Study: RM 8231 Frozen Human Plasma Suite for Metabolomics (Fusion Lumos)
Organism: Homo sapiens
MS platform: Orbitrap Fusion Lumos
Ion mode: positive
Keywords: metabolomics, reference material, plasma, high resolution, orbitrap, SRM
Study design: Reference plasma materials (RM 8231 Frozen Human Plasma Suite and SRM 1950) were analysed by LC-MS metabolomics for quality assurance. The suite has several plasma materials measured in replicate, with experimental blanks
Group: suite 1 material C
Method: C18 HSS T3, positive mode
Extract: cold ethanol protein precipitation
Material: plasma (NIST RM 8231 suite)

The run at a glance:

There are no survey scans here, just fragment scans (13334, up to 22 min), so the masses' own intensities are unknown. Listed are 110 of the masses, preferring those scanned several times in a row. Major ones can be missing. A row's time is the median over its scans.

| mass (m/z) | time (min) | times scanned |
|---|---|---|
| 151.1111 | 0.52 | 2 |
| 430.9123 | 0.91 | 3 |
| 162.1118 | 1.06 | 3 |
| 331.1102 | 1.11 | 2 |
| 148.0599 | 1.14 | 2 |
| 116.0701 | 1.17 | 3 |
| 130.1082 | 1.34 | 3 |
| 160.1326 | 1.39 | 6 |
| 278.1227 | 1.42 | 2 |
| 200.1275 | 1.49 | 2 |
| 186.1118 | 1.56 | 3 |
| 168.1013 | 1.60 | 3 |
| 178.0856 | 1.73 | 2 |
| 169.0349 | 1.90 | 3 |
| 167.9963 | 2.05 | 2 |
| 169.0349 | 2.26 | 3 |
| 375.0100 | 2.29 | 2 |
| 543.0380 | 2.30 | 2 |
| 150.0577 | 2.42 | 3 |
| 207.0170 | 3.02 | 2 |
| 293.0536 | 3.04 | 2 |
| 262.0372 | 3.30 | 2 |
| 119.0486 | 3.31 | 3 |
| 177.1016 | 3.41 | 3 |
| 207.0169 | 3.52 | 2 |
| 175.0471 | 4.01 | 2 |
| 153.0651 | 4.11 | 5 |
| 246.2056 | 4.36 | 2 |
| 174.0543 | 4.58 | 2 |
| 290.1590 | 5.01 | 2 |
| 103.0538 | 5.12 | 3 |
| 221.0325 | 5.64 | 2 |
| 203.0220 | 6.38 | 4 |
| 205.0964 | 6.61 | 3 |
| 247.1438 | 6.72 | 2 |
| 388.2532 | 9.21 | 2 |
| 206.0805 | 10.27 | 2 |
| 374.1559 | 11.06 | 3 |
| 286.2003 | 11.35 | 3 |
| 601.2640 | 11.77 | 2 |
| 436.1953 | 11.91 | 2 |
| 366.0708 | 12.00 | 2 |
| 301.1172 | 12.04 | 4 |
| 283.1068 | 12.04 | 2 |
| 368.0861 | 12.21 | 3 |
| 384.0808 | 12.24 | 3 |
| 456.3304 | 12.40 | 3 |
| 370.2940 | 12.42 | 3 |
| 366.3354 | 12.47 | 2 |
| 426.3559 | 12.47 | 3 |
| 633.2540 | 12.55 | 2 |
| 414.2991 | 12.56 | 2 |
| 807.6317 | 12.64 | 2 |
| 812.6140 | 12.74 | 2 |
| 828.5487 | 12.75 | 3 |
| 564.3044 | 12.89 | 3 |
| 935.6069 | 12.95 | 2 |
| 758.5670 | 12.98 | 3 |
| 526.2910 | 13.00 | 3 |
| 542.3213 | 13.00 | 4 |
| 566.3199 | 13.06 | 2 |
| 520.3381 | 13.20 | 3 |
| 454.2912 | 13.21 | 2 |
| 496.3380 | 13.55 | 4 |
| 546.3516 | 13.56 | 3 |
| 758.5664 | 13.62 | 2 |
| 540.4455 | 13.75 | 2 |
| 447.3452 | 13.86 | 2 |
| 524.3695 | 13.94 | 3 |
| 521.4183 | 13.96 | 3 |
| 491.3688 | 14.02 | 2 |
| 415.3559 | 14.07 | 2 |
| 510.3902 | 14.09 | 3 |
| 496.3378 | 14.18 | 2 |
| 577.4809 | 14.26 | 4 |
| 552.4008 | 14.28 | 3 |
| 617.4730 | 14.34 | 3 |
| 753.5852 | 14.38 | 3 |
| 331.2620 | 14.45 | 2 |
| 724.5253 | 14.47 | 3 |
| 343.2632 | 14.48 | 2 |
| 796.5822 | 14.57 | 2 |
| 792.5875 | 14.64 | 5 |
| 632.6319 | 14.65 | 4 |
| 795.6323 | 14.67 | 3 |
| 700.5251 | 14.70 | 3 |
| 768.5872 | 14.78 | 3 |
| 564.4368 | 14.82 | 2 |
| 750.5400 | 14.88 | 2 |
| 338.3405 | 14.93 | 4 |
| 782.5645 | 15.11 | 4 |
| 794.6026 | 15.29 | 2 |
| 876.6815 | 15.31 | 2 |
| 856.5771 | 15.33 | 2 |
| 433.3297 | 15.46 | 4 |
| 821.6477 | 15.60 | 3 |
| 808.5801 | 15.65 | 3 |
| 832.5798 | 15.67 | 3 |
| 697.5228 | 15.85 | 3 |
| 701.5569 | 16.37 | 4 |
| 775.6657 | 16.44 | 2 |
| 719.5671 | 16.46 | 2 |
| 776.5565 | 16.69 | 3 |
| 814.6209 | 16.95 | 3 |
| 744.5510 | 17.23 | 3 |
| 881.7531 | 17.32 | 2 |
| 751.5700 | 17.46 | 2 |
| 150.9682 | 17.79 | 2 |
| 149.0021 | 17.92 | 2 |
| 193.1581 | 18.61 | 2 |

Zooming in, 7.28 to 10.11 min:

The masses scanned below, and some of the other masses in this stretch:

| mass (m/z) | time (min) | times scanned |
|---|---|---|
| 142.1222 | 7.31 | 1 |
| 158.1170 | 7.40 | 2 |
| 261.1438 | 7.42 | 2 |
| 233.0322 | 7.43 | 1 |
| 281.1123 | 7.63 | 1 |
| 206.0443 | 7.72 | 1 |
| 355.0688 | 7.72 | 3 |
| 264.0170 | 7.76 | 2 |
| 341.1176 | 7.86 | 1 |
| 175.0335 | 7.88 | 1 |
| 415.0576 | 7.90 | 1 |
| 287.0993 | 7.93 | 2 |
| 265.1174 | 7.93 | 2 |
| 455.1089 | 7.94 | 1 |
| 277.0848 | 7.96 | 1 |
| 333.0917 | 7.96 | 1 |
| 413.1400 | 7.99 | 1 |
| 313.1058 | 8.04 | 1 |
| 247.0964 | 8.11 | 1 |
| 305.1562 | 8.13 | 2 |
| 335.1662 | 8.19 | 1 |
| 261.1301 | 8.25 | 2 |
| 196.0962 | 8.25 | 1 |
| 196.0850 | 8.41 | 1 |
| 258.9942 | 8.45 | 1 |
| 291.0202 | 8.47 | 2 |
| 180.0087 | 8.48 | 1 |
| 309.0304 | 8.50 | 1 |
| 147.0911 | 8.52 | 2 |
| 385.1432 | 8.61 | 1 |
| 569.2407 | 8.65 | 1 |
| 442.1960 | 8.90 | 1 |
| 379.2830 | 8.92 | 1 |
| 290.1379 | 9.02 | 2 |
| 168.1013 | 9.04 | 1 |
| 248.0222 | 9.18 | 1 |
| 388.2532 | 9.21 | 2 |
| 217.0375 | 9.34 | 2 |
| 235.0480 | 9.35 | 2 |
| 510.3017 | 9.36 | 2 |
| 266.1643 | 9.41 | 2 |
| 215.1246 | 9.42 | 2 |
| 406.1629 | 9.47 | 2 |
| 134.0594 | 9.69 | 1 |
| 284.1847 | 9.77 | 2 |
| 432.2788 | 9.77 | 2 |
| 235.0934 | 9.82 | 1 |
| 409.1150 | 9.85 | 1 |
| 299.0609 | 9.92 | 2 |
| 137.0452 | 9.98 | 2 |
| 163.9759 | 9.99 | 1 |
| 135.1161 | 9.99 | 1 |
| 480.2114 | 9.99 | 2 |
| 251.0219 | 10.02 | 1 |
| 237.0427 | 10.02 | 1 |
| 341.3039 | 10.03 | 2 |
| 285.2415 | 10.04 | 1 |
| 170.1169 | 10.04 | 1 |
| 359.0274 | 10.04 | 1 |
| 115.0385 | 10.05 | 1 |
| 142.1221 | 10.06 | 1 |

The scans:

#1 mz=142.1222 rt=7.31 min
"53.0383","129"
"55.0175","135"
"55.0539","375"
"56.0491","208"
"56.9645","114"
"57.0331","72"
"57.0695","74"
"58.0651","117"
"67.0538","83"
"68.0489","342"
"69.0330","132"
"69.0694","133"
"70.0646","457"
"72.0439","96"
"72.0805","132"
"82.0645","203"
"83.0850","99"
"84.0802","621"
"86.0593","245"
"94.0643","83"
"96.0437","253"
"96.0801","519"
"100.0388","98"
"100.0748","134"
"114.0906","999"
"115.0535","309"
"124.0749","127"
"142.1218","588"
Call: Peaks explained: 114.0906 C6H12NO+, 96.0801 C6H10N+, 84.0802 C5H10N+, 70.0646 C4H8N+, 68.0489 C4H6N+, 55.0539 C4H7+. Ion C8H16NO+, likely [M+H]+ of C8H15NO; structure open.
Ranked candidates for C8H17NO2 [M+H-H2O]+:
  Pregabalin, CC(C)CC(CN)CC(=O)O, p=0.11
  other, p=0.89

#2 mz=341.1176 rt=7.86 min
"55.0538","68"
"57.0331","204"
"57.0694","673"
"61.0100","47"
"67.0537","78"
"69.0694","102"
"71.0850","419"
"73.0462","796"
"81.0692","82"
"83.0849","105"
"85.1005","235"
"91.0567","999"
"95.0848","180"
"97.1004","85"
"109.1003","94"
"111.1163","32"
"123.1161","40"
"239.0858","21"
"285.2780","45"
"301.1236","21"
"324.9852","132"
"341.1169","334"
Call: Small ions: 95.0848 C7H11+, 85.1005 C6H13+, 71.0850 C5H11+, 57.0694 C4H9+, 57.0331 C3H5O+.

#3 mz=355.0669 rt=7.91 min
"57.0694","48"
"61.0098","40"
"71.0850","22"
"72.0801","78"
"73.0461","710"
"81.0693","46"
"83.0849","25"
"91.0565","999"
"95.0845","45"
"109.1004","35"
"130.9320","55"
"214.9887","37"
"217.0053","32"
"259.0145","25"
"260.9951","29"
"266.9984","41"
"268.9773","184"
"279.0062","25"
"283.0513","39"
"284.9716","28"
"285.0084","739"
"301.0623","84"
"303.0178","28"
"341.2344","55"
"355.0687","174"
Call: Reads as siloxane background ion.

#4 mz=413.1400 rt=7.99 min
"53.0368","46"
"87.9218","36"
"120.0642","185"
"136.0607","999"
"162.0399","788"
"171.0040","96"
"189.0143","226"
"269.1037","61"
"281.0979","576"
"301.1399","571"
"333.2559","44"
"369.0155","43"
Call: [M+H]+ of C15H20N6O8, probably N6-Threonylcarbamoyladenosine, CC(O)C(NC(=O)Nc1ncnc2c1ncn2C1OC(CO)C(O)C1O)C(=O)O. Class: Purine nucleosides.
Ranked candidates for C15H20N6O8 [M+H]+:
  N6-Threonylcarbamoyladenosine, CC(O)C(NC(=O)Nc1ncnc2c1ncn2C1OC(CO)C(O)C1O)C(=O)O, p=0.73
  other, p=0.27

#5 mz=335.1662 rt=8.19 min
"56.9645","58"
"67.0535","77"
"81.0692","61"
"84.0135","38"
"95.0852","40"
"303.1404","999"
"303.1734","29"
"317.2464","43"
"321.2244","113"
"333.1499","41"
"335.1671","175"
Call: Small ions: 81.0692 C6H9+, 67.0535 C5H7+.

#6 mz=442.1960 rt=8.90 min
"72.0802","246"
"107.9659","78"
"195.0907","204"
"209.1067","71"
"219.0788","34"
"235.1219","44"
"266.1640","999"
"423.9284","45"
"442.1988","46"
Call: Mass differences fit C6H8O6 to 266.1640. Small ions: 72.0802 C4H10N+.

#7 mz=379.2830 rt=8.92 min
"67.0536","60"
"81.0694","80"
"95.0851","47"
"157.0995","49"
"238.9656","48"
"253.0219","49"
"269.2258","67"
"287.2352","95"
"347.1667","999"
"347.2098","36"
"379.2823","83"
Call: Ion formula probably C23H39O4+. This scan alone may not settle the call. Some main peaks are unassigned, so the spectrum may be mixed.

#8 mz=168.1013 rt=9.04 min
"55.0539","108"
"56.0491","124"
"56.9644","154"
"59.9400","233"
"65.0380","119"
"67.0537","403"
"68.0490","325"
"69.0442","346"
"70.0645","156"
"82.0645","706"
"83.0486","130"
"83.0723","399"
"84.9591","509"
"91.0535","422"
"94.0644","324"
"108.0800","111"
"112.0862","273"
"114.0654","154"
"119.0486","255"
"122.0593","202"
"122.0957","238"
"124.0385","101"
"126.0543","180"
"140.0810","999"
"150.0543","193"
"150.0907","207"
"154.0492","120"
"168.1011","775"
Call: The ion is C9H14NO2+. May be an in-source fragment.

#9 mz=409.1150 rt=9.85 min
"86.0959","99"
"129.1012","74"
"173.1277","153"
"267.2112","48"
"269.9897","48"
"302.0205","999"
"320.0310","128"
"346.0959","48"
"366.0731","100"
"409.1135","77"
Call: Ion C19H22ClN2O6+, likely [M+H]+ of C19H21ClN2O6; structure open. Some main peaks are unassigned, so the spectrum may be mixed.

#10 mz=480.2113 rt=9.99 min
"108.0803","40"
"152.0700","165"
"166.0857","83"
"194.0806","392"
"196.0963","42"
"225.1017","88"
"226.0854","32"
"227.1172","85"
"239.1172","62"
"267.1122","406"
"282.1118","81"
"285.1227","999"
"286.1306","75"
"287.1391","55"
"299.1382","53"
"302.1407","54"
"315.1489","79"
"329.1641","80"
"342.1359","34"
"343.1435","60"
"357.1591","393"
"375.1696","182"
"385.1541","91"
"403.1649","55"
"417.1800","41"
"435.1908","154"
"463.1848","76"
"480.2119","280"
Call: Ion C26H30N3O6+, likely [M+H]+ of C26H29N3O6; structure open.

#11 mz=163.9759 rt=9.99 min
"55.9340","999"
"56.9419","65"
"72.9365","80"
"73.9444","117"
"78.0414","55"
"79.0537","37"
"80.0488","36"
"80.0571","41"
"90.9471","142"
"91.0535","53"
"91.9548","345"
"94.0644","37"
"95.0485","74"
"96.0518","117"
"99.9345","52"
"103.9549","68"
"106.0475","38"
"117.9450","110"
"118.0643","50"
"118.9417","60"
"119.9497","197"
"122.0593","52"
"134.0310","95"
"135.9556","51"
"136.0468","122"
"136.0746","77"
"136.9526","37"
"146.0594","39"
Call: Reads as iron adduct ion (FeC3H8O4+).

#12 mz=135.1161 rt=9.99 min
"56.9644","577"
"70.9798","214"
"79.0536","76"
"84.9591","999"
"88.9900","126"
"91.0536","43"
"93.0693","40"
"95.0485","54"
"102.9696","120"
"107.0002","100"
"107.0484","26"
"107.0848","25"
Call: Ion formula probably C10H15+. Another ion of the same compound would help confirm this. Some main peaks are unassigned, so the spectrum may be mixed.

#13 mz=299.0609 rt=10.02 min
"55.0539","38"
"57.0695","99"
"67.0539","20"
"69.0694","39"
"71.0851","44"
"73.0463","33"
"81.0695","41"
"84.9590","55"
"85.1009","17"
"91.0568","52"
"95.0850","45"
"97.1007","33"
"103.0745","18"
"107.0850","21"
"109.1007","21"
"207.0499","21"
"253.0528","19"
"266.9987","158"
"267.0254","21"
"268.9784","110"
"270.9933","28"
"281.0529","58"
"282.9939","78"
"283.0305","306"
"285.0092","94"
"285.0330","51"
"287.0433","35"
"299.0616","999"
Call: Small ions: 95.0850 C7H11+, 81.0695 C6H9+, 71.0851 C5H11+, 69.0694 C5H9+, 57.0695 C4H9+.

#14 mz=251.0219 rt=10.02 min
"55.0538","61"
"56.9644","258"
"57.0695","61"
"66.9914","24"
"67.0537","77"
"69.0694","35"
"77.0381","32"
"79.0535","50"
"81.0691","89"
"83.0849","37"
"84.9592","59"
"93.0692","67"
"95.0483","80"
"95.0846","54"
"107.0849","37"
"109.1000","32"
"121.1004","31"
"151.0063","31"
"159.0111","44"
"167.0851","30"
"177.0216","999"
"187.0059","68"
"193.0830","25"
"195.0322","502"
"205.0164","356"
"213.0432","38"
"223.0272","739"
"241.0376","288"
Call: Reads as calcium adduct ion (CaC10H11O5+).

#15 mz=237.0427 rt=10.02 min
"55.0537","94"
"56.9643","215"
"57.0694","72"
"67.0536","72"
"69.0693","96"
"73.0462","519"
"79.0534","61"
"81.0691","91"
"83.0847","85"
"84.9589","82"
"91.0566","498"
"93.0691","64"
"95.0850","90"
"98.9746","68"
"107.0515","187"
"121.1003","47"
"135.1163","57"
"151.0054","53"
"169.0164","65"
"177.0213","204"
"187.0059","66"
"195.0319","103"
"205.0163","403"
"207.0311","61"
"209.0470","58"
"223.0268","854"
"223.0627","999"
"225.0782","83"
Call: Mass differences fit CH4O to 205.0163, C2H2O to 195.0319, C2H4O2 to 177.0213. Small ions: 95.0850 C7H11+, 83.0847 C6H11+, 81.0691 C6H9+, 69.0693 C5H9+, 55.0537 C4H7+.

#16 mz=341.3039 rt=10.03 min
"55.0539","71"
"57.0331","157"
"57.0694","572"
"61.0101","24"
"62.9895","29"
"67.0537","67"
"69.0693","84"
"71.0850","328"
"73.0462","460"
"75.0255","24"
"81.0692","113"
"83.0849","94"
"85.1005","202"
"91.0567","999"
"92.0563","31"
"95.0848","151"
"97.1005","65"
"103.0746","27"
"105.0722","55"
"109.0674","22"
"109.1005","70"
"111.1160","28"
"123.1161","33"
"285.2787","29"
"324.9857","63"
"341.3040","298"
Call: Assigned ions: 71.0850 C5H11+, 57.0694 C4H9+. The ion is C21H41O3+. Class: Glycerolipids.

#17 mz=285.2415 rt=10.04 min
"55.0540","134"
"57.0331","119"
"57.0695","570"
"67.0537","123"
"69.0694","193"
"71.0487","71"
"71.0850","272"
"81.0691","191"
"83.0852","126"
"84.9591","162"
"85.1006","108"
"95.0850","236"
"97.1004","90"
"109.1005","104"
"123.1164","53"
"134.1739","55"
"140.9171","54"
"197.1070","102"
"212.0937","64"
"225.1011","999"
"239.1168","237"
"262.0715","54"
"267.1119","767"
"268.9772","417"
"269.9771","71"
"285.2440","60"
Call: Ion formula probably C17H33O3+. The call may need more than this one scan.

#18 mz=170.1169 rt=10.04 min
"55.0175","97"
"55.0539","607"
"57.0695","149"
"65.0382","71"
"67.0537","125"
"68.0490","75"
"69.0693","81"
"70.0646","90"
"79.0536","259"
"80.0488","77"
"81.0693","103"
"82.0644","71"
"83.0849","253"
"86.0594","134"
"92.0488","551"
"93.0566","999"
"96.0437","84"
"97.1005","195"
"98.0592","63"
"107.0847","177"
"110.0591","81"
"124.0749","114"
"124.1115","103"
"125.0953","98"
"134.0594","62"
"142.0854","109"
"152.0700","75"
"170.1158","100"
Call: The ion is C9H16NO2+.

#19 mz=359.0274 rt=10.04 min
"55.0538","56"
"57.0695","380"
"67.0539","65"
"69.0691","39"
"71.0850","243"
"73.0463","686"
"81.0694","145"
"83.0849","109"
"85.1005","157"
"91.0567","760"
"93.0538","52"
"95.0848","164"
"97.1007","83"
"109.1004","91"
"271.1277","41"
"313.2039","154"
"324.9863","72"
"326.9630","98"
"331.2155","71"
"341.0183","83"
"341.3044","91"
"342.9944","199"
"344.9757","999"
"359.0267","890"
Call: Small ions: 95.0848 C7H11+, 85.1005 C6H13+, 81.0694 C6H9+, 71.0850 C5H11+, 57.0695 C4H9+.

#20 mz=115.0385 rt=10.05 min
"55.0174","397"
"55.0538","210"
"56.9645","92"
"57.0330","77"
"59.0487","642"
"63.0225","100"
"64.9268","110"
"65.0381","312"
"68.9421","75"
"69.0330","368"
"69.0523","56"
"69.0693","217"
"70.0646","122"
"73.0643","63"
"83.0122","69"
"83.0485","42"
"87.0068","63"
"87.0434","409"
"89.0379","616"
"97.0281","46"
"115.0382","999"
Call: Mass differences fit CO to 87.0434, CH4O to 83.0122, CH2O2 to 69.0330, C2H4O2 to 55.0174. Small ions: 87.0434 C4H7O2+, 69.0330 C4H5O+, 65.0381 C5H5+, 59.0487 C3H7O+, 55.0174 C3H3O+.

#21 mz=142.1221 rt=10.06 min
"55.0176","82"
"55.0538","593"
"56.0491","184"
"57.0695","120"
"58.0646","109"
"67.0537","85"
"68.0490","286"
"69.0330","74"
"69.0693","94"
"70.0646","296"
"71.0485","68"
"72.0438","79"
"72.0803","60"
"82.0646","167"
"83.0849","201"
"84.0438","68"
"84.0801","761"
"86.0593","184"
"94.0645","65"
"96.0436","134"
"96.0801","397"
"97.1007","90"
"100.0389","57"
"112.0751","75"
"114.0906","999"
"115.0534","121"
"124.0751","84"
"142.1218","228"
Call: Assigned ions: 114.0906 C6H12NO+, 96.0801 C6H10N+, 84.0801 C5H10N+, 70.0646 C4H8N+, 68.0490 C4H6N+, 55.0538 C4H7+. Ion C8H16NO+, likely [M+H]+ of C8H15NO; structure open.
Ranked candidates for C8H17NO2 [M+H-H2O]+:
  Pregabalin, CC(C)CC(CN)CC(=O)O, p=0.11
  other, p=0.89

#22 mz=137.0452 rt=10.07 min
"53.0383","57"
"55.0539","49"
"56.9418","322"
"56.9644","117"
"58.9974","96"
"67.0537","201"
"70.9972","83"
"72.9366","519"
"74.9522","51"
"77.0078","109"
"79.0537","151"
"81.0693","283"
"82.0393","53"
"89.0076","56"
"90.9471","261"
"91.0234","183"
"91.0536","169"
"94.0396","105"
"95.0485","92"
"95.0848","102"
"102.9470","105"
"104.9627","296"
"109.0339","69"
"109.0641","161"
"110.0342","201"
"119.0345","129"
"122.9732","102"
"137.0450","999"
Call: The ion is C5H5N4O+. Some main peaks are unassigned, so the spectrum may be mixed.

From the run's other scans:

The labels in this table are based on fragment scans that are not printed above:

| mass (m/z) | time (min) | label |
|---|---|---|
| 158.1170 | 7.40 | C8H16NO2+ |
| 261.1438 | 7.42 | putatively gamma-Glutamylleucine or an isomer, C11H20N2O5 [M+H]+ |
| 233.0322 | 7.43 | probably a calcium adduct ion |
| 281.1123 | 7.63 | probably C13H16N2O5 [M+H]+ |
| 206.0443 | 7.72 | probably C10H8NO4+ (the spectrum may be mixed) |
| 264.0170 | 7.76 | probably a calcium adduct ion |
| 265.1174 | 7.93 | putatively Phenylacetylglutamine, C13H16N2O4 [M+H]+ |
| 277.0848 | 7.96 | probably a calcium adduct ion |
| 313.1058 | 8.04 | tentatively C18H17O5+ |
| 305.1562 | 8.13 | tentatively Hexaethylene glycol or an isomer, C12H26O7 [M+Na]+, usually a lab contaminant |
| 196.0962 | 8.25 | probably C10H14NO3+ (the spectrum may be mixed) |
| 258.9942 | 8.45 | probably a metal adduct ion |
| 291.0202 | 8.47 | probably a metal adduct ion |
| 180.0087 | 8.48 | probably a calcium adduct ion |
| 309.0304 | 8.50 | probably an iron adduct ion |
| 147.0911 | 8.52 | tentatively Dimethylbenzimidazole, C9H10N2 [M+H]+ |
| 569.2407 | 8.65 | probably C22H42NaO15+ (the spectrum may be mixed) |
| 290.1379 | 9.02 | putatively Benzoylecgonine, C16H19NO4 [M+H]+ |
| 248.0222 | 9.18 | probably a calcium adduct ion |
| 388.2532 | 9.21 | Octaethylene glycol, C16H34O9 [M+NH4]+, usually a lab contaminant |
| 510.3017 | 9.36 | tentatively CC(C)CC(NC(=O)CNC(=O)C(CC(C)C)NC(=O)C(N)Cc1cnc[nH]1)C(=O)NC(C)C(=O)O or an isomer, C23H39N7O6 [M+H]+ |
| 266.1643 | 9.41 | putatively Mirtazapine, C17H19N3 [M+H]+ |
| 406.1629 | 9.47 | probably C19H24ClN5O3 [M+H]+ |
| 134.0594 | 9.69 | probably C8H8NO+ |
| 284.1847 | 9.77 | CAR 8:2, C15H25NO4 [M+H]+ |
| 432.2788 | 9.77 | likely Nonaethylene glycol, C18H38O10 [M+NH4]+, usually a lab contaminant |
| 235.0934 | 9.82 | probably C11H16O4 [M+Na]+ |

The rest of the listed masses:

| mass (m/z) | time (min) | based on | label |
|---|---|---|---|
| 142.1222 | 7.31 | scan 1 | probably C8H15NO [M+H]+ |
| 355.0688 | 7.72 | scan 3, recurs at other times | probably a siloxane background ion (perhaps background, or a peak's tail) |
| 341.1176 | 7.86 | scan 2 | unknown |
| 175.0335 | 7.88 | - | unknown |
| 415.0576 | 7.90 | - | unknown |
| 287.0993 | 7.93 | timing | probably [M+Na]+ of the molecule that gives 265.1174 (putatively Phenylacetylglutamine) |
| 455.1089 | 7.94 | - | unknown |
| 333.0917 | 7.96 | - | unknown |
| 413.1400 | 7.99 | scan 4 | likely N6-Threonylcarbamoyladenosine, C15H20N6O8 [M+H]+ |
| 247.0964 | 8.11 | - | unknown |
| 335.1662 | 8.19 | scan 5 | unknown |
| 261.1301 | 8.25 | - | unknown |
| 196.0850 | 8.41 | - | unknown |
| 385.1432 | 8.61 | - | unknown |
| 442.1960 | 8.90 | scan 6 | unknown |
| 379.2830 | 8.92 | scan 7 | tentatively C23H39O4+ (the spectrum may be mixed) |
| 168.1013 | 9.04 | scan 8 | C9H14NO2+ |
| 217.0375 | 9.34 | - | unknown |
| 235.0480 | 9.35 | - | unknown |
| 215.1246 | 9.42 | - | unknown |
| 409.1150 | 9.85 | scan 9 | probably C19H21ClN2O6 [M+H]+ (the spectrum may be mixed) |
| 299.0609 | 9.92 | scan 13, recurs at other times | unknown (perhaps background, or a peak's tail) |
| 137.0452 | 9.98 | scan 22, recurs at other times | probably C5H5N4O+ (the spectrum may be mixed) (perhaps background, or a peak's tail) |
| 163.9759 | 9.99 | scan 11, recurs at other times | probably an iron adduct ion (perhaps background, or a peak's tail) |
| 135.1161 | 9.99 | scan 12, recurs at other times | tentatively C10H15+ (the spectrum may be mixed) (perhaps background, or a peak's tail) |
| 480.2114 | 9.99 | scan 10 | probably C26H29N3O6 [M+H]+ |
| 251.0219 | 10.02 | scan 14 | probably a calcium adduct ion |
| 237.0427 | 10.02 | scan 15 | unknown |
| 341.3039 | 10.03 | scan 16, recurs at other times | C21H41O3+ (perhaps background, or a peak's tail) |
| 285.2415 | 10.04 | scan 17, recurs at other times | tentatively C17H33O3+ (perhaps background, or a peak's tail) |
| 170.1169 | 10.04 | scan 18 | C9H16NO2+ |
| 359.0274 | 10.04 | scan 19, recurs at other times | unknown (perhaps background, or a peak's tail) |
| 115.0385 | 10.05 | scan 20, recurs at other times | unknown (perhaps background, or a peak's tail) |
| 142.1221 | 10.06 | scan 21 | probably C8H15NO [M+H]+ |

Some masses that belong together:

- At 7.93 min, 2 masses probably come from one molecule, putatively Phenylacetylglutamine (C13H16N2O4): 265.1174 [M+H]+ and 287.0993 [M+Na]+.